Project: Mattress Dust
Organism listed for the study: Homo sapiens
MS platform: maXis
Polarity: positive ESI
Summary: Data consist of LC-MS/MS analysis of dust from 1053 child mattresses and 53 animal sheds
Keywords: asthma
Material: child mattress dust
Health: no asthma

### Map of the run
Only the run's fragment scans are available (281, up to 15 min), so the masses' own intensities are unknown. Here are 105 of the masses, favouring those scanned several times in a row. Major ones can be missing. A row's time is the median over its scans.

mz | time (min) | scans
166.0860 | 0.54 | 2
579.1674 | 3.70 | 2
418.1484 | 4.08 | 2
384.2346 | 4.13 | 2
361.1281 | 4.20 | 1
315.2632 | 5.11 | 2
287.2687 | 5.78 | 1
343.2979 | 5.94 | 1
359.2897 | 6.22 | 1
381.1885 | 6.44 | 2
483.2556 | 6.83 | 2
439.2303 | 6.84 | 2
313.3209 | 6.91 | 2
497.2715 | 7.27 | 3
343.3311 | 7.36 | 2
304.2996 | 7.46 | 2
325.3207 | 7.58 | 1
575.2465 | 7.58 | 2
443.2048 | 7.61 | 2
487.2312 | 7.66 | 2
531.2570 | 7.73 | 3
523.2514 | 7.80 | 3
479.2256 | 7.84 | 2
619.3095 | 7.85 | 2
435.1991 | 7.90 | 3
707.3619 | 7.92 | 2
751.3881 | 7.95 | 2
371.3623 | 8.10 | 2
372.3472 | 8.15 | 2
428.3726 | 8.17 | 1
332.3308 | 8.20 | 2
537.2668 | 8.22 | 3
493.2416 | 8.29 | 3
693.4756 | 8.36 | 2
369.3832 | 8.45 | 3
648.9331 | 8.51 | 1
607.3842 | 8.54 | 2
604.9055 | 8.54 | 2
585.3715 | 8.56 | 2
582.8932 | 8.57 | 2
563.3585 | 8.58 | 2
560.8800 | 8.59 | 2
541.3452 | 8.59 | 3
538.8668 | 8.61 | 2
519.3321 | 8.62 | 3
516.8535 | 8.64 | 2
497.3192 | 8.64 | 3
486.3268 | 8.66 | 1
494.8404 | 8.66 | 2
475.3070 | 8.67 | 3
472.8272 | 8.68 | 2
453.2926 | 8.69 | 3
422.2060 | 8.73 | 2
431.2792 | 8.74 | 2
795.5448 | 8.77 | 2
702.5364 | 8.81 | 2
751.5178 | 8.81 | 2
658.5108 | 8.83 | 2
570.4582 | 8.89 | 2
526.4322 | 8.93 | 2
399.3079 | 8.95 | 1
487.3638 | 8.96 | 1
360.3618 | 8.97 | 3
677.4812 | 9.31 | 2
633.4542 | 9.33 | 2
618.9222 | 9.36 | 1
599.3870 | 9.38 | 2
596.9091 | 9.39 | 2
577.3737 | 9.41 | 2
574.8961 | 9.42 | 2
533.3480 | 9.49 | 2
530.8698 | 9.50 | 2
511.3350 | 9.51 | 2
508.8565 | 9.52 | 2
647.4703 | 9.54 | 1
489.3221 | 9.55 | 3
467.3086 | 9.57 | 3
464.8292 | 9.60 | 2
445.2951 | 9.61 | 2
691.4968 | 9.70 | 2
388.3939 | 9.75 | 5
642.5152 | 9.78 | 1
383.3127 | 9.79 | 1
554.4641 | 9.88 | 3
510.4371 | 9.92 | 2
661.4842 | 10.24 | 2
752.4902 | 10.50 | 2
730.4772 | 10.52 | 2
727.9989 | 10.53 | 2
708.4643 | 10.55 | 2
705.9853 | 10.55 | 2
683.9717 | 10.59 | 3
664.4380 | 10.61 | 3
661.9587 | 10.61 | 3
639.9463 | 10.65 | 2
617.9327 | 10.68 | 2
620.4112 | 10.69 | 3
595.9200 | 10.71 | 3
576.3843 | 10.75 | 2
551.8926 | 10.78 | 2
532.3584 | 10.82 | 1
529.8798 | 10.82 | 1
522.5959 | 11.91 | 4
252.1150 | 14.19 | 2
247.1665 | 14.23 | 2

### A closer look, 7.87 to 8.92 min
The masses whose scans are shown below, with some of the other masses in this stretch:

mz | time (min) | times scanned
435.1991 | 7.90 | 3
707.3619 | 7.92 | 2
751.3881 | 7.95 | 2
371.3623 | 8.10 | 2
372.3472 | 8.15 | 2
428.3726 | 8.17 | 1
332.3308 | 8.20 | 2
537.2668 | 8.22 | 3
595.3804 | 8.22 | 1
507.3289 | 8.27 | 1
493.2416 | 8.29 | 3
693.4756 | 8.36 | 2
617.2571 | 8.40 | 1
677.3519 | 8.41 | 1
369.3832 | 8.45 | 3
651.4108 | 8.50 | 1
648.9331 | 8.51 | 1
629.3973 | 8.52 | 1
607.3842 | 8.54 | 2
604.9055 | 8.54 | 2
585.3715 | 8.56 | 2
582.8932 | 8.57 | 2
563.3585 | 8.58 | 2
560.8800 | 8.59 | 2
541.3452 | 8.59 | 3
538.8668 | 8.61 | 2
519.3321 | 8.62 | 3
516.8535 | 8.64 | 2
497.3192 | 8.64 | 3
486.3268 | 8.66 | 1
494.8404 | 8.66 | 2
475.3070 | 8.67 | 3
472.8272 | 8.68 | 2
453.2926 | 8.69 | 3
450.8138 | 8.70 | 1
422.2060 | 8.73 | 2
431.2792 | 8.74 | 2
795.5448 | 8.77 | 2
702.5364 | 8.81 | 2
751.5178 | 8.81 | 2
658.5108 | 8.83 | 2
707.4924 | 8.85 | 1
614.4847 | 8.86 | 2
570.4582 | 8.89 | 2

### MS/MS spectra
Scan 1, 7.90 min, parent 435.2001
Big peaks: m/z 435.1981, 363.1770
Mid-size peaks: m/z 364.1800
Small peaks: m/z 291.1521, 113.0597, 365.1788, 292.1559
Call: Ranked ion formulas (unconfirmed): C18H31N2O10+ 0.09.

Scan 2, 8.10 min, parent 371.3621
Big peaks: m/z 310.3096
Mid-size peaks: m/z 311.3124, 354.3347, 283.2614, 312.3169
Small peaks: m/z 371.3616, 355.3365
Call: C22H47N2O2+; most likely C22H46N2O2 as [M+H]+. No structure assigned.
Peak assignments:
  371.3616: C22H47N2O2+ precursor
  354.3347: C22H44NO2+
  310.3096: C20H40NO+
  283.2614: C18H35O2+

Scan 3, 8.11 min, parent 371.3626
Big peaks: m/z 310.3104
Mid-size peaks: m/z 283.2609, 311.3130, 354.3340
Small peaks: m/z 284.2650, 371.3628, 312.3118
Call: C22H47N2O2+; most likely C22H46N2O2 as [M+H]+. No structure assigned.
Peak assignments:
  371.3628: C22H47N2O2+ precursor
  354.3340: C22H44NO2+
  310.3104: C20H40NO+
  283.2609: C18H35O2+

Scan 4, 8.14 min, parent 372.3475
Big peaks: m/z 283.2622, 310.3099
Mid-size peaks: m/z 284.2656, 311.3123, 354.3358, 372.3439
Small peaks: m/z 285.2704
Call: C22H46NO3+; most likely C22H45NO3 as [M+H]+. No structure assigned.
Peak assignments:
  372.3439: C22H46NO3+ precursor
  354.3358: C22H44NO2+
  310.3099: C20H40NO+
  283.2622: C18H35O2+
Ranked candidates for C22H46NO3 [M]+:
  2-hexadecanoyloxyethyl-(2-hydroxyethyl)-dimethylazanium, CCCCCCCCCCCCCCCC(=O)OCC[N+](C)(C)CCO, p=0.11
  none of these, p=0.89

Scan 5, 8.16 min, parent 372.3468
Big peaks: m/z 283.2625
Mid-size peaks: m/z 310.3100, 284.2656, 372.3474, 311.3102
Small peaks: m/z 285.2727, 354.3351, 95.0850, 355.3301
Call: C22H46NO3+; most likely C22H45NO3 as [M+H]+. No structure assigned.
Peak assignments:
  372.3474: C22H46NO3+ precursor
  310.3100: C20H40NO+
  283.2625: C18H35O2+
Ranked candidates for C22H46NO3 [M]+:
  2-hexadecanoyloxyethyl-(2-hydroxyethyl)-dimethylazanium, CCCCCCCCCCCCCCCC(=O)OCC[N+](C)(C)CCO, p=0.11
  none of these, p=0.89

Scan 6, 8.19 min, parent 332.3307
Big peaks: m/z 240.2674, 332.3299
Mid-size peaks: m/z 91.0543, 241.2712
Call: Benzyl-dimethyl-tetradecylammonium, CCCCCCCCCCCCCC[N+](C)(C)Cc1ccccc1 or a close isomer (C23H42N, [M]+). Likely class: Benzene and substituted derivatives.
Peak assignments:
  332.3299: C23H42N+ precursor
  240.2674: C16H34N+
  91.0543: C7H7+

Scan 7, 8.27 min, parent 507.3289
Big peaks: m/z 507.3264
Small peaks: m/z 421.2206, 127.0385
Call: [M+H]+ of C29H46O7, probably CCCCCCCC(=O)OC1CCC2(C)OC2C(O)C2=C(C)C(=O)OC2(OC)CC(C)=CCCC1C. This scan alone may not settle the call.
Peak assignments:
  507.3264: C29H47O7+ precursor
  421.2206: C23H33O7+
  127.0385: C6H7O3+
Ranked candidates for C29H46O7 [M+H]+:
  CCCCCCCC(=O)OC1CCC2(C)OC2C(O)C2=C(C)C(=O)OC2(OC)CC(C)=CCCC1C, p=0.75
  none of these, p=0.25

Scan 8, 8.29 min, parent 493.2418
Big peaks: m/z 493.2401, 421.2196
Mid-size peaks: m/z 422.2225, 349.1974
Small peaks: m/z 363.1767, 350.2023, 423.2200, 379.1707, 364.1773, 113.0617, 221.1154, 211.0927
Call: C24H38NaO9+; most likely C24H38O9 as [M+Na]+. No structure assigned.

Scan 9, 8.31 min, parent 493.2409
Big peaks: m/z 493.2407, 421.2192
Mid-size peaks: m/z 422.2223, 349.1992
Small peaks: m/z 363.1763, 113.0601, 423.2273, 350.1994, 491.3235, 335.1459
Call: C24H38NaO9+; most likely C24H38O9 as [M+Na]+. No structure assigned.
Peak assignments:
  493.2407: C24H38NaO9+ precursor
  113.0601: C6H9O2+

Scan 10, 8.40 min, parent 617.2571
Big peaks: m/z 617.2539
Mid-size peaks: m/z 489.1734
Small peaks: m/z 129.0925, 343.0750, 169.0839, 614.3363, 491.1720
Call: Ranked ion formulas (unconfirmed): C30H42NaO12+ 0.22. Low-mass fragments fit 129.0925 C7H13O2+.

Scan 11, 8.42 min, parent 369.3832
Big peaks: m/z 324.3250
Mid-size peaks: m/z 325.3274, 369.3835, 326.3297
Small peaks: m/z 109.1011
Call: [M+H]+ of C23H48N2O; probably Stearamidopropyl dimethylamine, CCCCCCCCCCCCCCCCCC(=O)NCCCN(C)C or a near isomer. Likely class: Fatty Acyls.
Peak assignments:
  369.3835: C23H49N2O+ precursor
  324.3250: C21H42NO+

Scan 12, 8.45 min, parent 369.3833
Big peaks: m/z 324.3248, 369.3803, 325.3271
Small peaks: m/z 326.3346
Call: [M+H]+ of C23H48N2O; probably Stearamidopropyl dimethylamine, CCCCCCCCCCCCCCCCCC(=O)NCCCN(C)C or a near isomer. Likely class: Fatty Acyls.
Peak assignments:
  369.3803: C23H49N2O+ precursor
  324.3248: C21H42NO+

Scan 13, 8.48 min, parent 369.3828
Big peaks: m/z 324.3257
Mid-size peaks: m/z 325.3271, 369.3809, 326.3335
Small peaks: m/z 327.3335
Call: [M+H]+ of C23H48N2O; probably Stearamidopropyl dimethylamine, CCCCCCCCCCCCCCCCCC(=O)NCCCN(C)C or a near isomer. Likely class: Fatty Acyls.
Peak assignments:
  369.3809: C23H49N2O+ precursor
  324.3257: C21H42NO+

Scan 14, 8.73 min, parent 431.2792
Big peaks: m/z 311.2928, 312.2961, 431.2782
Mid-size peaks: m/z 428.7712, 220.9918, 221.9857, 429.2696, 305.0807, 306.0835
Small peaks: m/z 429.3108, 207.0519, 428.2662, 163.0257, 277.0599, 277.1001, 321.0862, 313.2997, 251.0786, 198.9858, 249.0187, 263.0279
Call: The ion is C26H39O5+. This scan alone may not settle the call.

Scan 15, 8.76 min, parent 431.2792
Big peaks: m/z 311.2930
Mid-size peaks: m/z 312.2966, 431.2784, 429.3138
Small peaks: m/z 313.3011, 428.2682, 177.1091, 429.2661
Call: The ion is C26H39O5+. This scan alone may not settle the call.

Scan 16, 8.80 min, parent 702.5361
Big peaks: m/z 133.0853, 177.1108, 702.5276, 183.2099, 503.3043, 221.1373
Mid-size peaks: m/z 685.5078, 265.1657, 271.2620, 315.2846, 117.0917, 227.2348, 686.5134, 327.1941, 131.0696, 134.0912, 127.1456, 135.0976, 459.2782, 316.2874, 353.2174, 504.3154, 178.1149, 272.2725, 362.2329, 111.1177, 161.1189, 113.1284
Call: C35H76NO12+; most likely C35H72O12 as [M+NH4]+. No structure assigned. Likely class: Organooxygen compounds.
Peak assignments:
  702.5276: C35H76NO12+ precursor
  685.5078: C35H73O12+
  503.3043: C22H47O12+
  459.2782: C20H43O11+
  362.2329: C21H32NO4+
  353.2174: C16H33O8+
  327.1941: C21H27O3+
  271.2620: C17H35O2+
  265.1657: C12H25O6+
  227.2348: C15H31O+
  221.1373: C10H21O5+
  183.2099: C13H27+
  161.1189: C8H17O3+
  133.0853: C6H13O3+
  131.0696: C6H11O3+
  117.0917: C6H13O2+
  111.1177: C8H15+
Ranked candidates for C35H72O12 [M+NH4]+:
  CCCCCCCCCCCCCOCCOCCOCCOCCOCCOCCOCCOCCOCCOCCOCCO, p=0.32
  CC(C)CCCCCCCCCCOCCOCCOCCOCCOCCOCCOCCOCCOCCOCCOCCO, p=0.04
  none of these, p=0.64

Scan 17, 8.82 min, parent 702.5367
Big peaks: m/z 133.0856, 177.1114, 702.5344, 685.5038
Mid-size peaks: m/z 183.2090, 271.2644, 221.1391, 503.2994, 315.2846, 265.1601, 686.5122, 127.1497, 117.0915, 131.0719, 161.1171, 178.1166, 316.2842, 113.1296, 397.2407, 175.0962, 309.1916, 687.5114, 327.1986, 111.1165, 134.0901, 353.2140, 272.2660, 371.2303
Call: C35H76NO12+; most likely C35H72O12 as [M+NH4]+. No structure assigned. Likely class: Organooxygen compounds.
Peak assignments:
  702.5344: C35H76NO12+ precursor
  686.5122: C34H72NO12+
  685.5038: C35H73O12+
  316.2842: C18H38NO3+
  309.1916: C14H29O7+
  271.2644: C17H35O2+
  265.1601: C19H21O+
  221.1391: C10H21O5+
  183.2090: C13H27+
  175.0962: C8H15O4+
  161.1171: C8H17O3+
  133.0856: C6H13O3+
  131.0719: C6H11O3+
  127.1497: C9H19+
  117.0915: C6H13O2+
  111.1165: C8H15+
Ranked candidates for C35H72O12 [M+NH4]+:
  CCCCCCCCCCCCCOCCOCCOCCOCCOCCOCCOCCOCCOCCOCCOCCO, p=0.32
  CC(C)CCCCCCCCCCOCCOCCOCCOCCOCCOCCOCCOCCOCCOCCOCCO, p=0.04
  none of these, p=0.64

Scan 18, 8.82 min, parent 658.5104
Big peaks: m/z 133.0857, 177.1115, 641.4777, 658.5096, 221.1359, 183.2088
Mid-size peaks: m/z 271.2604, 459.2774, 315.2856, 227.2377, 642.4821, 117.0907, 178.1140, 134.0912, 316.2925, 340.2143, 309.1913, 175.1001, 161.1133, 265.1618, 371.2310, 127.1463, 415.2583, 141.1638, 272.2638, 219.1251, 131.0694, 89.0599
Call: [M+NH4]+ of C33H68O11; a weak lead is C13-Alcohol-10-ethoxylate, CCCCCCCCCCCCCOCCOCCOCCOCCOCCOCCOCCOCCOCCOCCO or something close to it. Likely class: Organooxygen compounds.
Peak assignments:
  658.5096: C33H72NO11+ precursor
  641.4777: C33H69O11+
  459.2774: C20H43O11+
  415.2583: C18H39O10+
  371.2310: C16H35O9+
  340.2143: C18H30NO5+
  315.2856: C19H39O3+
  309.1913: C14H29O7+
  271.2604: C17H35O2+
  265.1618: C12H25O6+
  227.2377: C15H31O+
  221.1359: C10H21O5+
  183.2088: C13H27+
  141.1638: C10H21+
  133.0857: C6H13O3+
  131.0694: C6H11O3+
  127.1463: C9H19+
  117.0907: C6H13O2+
  89.0599: C4H9O2+
Ranked candidates for C33H68O11 [M+NH4]+:
  C13-Alcohol-10-ethoxylate, CCCCCCCCCCCCCOCCOCCOCCOCCOCCOCCOCCOCCOCCOCCO, p=0.41
  CC(C)CCCCCCCCCCOCCOCCOCCOCCOCCOCCOCCOCCOCCOCCO, p=0.04
  none of these, p=0.55

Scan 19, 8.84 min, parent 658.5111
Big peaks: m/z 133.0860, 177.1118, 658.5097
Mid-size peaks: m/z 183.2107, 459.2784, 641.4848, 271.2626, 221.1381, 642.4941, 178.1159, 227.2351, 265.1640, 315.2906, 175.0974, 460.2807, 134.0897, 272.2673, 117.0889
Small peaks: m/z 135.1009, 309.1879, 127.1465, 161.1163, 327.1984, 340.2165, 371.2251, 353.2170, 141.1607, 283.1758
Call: C33H72NO11+; most likely C33H68O11 as [M+NH4]+. No structure assigned. Likely class: Organooxygen compounds.
Peak assignments:
  658.5097: C33H72NO11+ precursor
  641.4848: C33H69O11+
  459.2784: C20H43O11+
  315.2906: C19H39O3+
  271.2626: C17H35O2+
  265.1640: C12H25O6+
  227.2351: C15H31O+
  221.1381: C10H21O5+
  183.2107: C13H27+
  175.0974: C8H15O4+
  135.1009: C6H15O3+
  133.0860: C6H13O3+
  127.1465: C9H19+
Ranked candidates for C33H68O11 [M+NH4]+:
  C13-Alcohol-10-ethoxylate, CCCCCCCCCCCCCOCCOCCOCCOCCOCCOCCOCCOCCOCCOCCO, p=0.26
  CC(C)CCCCCCCCCCOCCOCCOCCOCCOCCOCCOCCOCCOCCOCCO, p=0.09
  none of these, p=0.65

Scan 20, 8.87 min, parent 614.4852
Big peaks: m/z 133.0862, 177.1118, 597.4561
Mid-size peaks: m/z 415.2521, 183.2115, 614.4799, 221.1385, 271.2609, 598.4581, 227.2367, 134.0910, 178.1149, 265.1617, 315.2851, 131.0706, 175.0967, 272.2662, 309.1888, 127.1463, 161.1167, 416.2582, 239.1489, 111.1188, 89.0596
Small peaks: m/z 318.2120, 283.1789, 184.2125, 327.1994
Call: [M+NH4]+ of C31H64O10; a weak lead is CCCCCCCCCCCCCOCCOCCOCCOCCOCCOCCOCCOCCOCCO or something close to it. Likely class: Organooxygen compounds.
Peak assignments:
  614.4799: C31H68NO10+ precursor
  597.4561: C31H65O10+
  415.2521: C18H39O10+
  327.1994: C14H31O8+
  309.1888: C14H29O7+
  271.2609: C17H35O2+
  239.1489: C10H23O6+
  227.2367: C15H31O+
  221.1385: C10H21O5+
  183.2115: C13H27+
  175.0967: C8H15O4+
  161.1167: C8H17O3+
  133.0862: C6H13O3+
  131.0706: C6H11O3+
  127.1463: C9H19+
  89.0596: C4H9O2+
Ranked candidates for C31H64O10 [M+NH4]+:
  CCCCCCCCCCCCCOCCOCCOCCOCCOCCOCCOCCOCCOCCO, p=0.37
  CC(C)CCCCCCCCCCOCCOCCOCCOCCOCCOCCOCCOCCOCCO, p=0.06
  CCCCCCCCCCC(C)COCCOCCOCCOCCOCCOCCOCCOCCOCCO, p=0.04
  none of these, p=0.53

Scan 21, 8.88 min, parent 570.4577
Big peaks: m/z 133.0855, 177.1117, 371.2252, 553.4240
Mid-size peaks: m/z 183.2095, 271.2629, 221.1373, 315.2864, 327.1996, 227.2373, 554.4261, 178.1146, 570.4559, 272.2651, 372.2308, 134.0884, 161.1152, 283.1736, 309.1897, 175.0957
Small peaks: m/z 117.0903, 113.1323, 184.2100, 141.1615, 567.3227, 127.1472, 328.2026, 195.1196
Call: C29H64NO9+; most likely C29H60O9 as [M+NH4]+. No structure assigned. Likely class: Organooxygen compounds.
Peak assignments:
  570.4559: C29H64NO9+ precursor
  371.2252: C16H35O9+
  327.1996: C14H31O8+
  309.1897: C14H29O7+
  283.1736: C12H27O7+
  271.2629: C17H35O2+
  227.2373: C15H31O+
  221.1373: C10H21O5+
  183.2095: C13H27+
  175.0957: C8H15O4+
  161.1152: C8H17O3+
  133.0855: C6H13O3+
  127.1472: C9H19+
  117.0903: C6H13O2+
  113.1323: C8H17+
Ranked candidates for C29H60O9 [M+NH4]+:
  CCCCCCCCCCCCCOCCOCCOCCOCCOCCOCCOCCOCCO, p=0.28
  CC(C)CCCCCCCCCCOCCOCCOCCOCCOCCOCCOCCOCCO, p=0.10
  none of these, p=0.62

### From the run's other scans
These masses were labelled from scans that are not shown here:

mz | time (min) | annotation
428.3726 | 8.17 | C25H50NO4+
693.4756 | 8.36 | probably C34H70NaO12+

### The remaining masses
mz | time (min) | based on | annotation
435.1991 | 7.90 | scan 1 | unknown
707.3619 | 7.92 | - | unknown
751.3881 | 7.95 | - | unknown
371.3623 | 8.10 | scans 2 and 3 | probably C22H46N2O2 [M+H]+
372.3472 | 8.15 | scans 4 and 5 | probably C22H45NO3 [M+H]+
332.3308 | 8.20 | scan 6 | Benzyl-dimethyl-tetradecylammonium or an isomer, C23H42N [M]+, usually a lab contaminant
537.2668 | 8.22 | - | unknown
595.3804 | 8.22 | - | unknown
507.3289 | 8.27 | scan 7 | likely CCCCCCCC(=O)OC1CCC2(C)OC2C(O)C2=C(C)C(=O)OC2(OC)CC(C)=CCCC1C, C29H46O7 [M+H]+
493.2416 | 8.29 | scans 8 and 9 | probably C24H38O9 [M+Na]+
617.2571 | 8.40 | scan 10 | unknown
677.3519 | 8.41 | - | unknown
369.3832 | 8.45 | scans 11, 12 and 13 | likely Stearamidopropyl dimethylamine or an isomer, C23H48N2O [M+H]+, usually a lab contaminant
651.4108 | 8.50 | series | probably a PEG-type polymer or detergent, in a series 44.026 Da apart in neutral mass
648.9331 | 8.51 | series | probably a PEG-type polymer or detergent, in a series 44.026 Da apart in neutral mass
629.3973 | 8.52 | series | probably a PEG-type polymer or detergent, in a series 44.026 Da apart in neutral mass
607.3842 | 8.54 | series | probably a PEG-type polymer or detergent, in a series 44.026 Da apart in neutral mass
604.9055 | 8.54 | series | probably a PEG-type polymer or detergent, in a series 44.026 Da apart in neutral mass
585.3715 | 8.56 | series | probably a PEG-type polymer or detergent, in a series 44.026 Da apart in neutral mass
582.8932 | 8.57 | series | probably a PEG-type polymer or detergent, in a series 44.026 Da apart in neutral mass
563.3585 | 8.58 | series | probably a PEG-type polymer or detergent, in a series 44.026 Da apart in neutral mass
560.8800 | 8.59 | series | probably a PEG-type polymer or detergent, in a series 44.026 Da apart in neutral mass
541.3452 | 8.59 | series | probably a PEG-type polymer or detergent, in a series 44.026 Da apart in neutral mass
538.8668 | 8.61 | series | probably a PEG-type polymer or detergent, in a series 44.026 Da apart in neutral mass
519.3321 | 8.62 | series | probably a PEG-type polymer or detergent, in a series 44.026 Da apart in neutral mass
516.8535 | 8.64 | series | probably a PEG-type polymer or detergent, in a series 44.026 Da apart in neutral mass
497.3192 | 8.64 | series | probably a PEG-type polymer or detergent, in a series 44.026 Da apart in neutral mass
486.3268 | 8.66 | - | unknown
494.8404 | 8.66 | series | probably a PEG-type polymer or detergent, in a series 44.026 Da apart in neutral mass
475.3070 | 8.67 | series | probably a PEG-type polymer or detergent, in a series 44.026 Da apart in neutral mass
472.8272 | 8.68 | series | probably a PEG-type polymer or detergent, in a series 44.026 Da apart in neutral mass
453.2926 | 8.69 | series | probably a PEG-type polymer or detergent, in a series 44.026 Da apart in neutral mass
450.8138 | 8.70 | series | probably a PEG-type polymer or detergent, in a series 44.026 Da apart in neutral mass
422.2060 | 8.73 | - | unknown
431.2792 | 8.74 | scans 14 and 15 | probably C26H39O5+, in a PEG-type series, so probably a contaminant
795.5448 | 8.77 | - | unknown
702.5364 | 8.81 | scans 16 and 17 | probably C35H72O12 [M+NH4]+
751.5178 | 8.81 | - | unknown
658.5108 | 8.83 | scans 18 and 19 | tentatively C13-Alcohol-10-ethoxylate or an isomer, C33H68O11 [M+NH4]+, usually a lab contaminant
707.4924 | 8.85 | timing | probably [M+Na]+ of the molecule that gives 702.5364 (C35H72O12)
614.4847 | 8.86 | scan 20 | tentatively CCCCCCCCCCCCCOCCOCCOCCOCCOCCOCCOCCOCCOCCO or an isomer, C31H64O10 [M+NH4]+, usually a lab contaminant
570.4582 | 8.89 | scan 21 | probably C29H60O9 [M+NH4]+

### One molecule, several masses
- At 8.81 min, 2 masses probably come from one molecule, C35H72O12: 702.5364 [M+NH4]+ and 707.4924 [M+Na]+.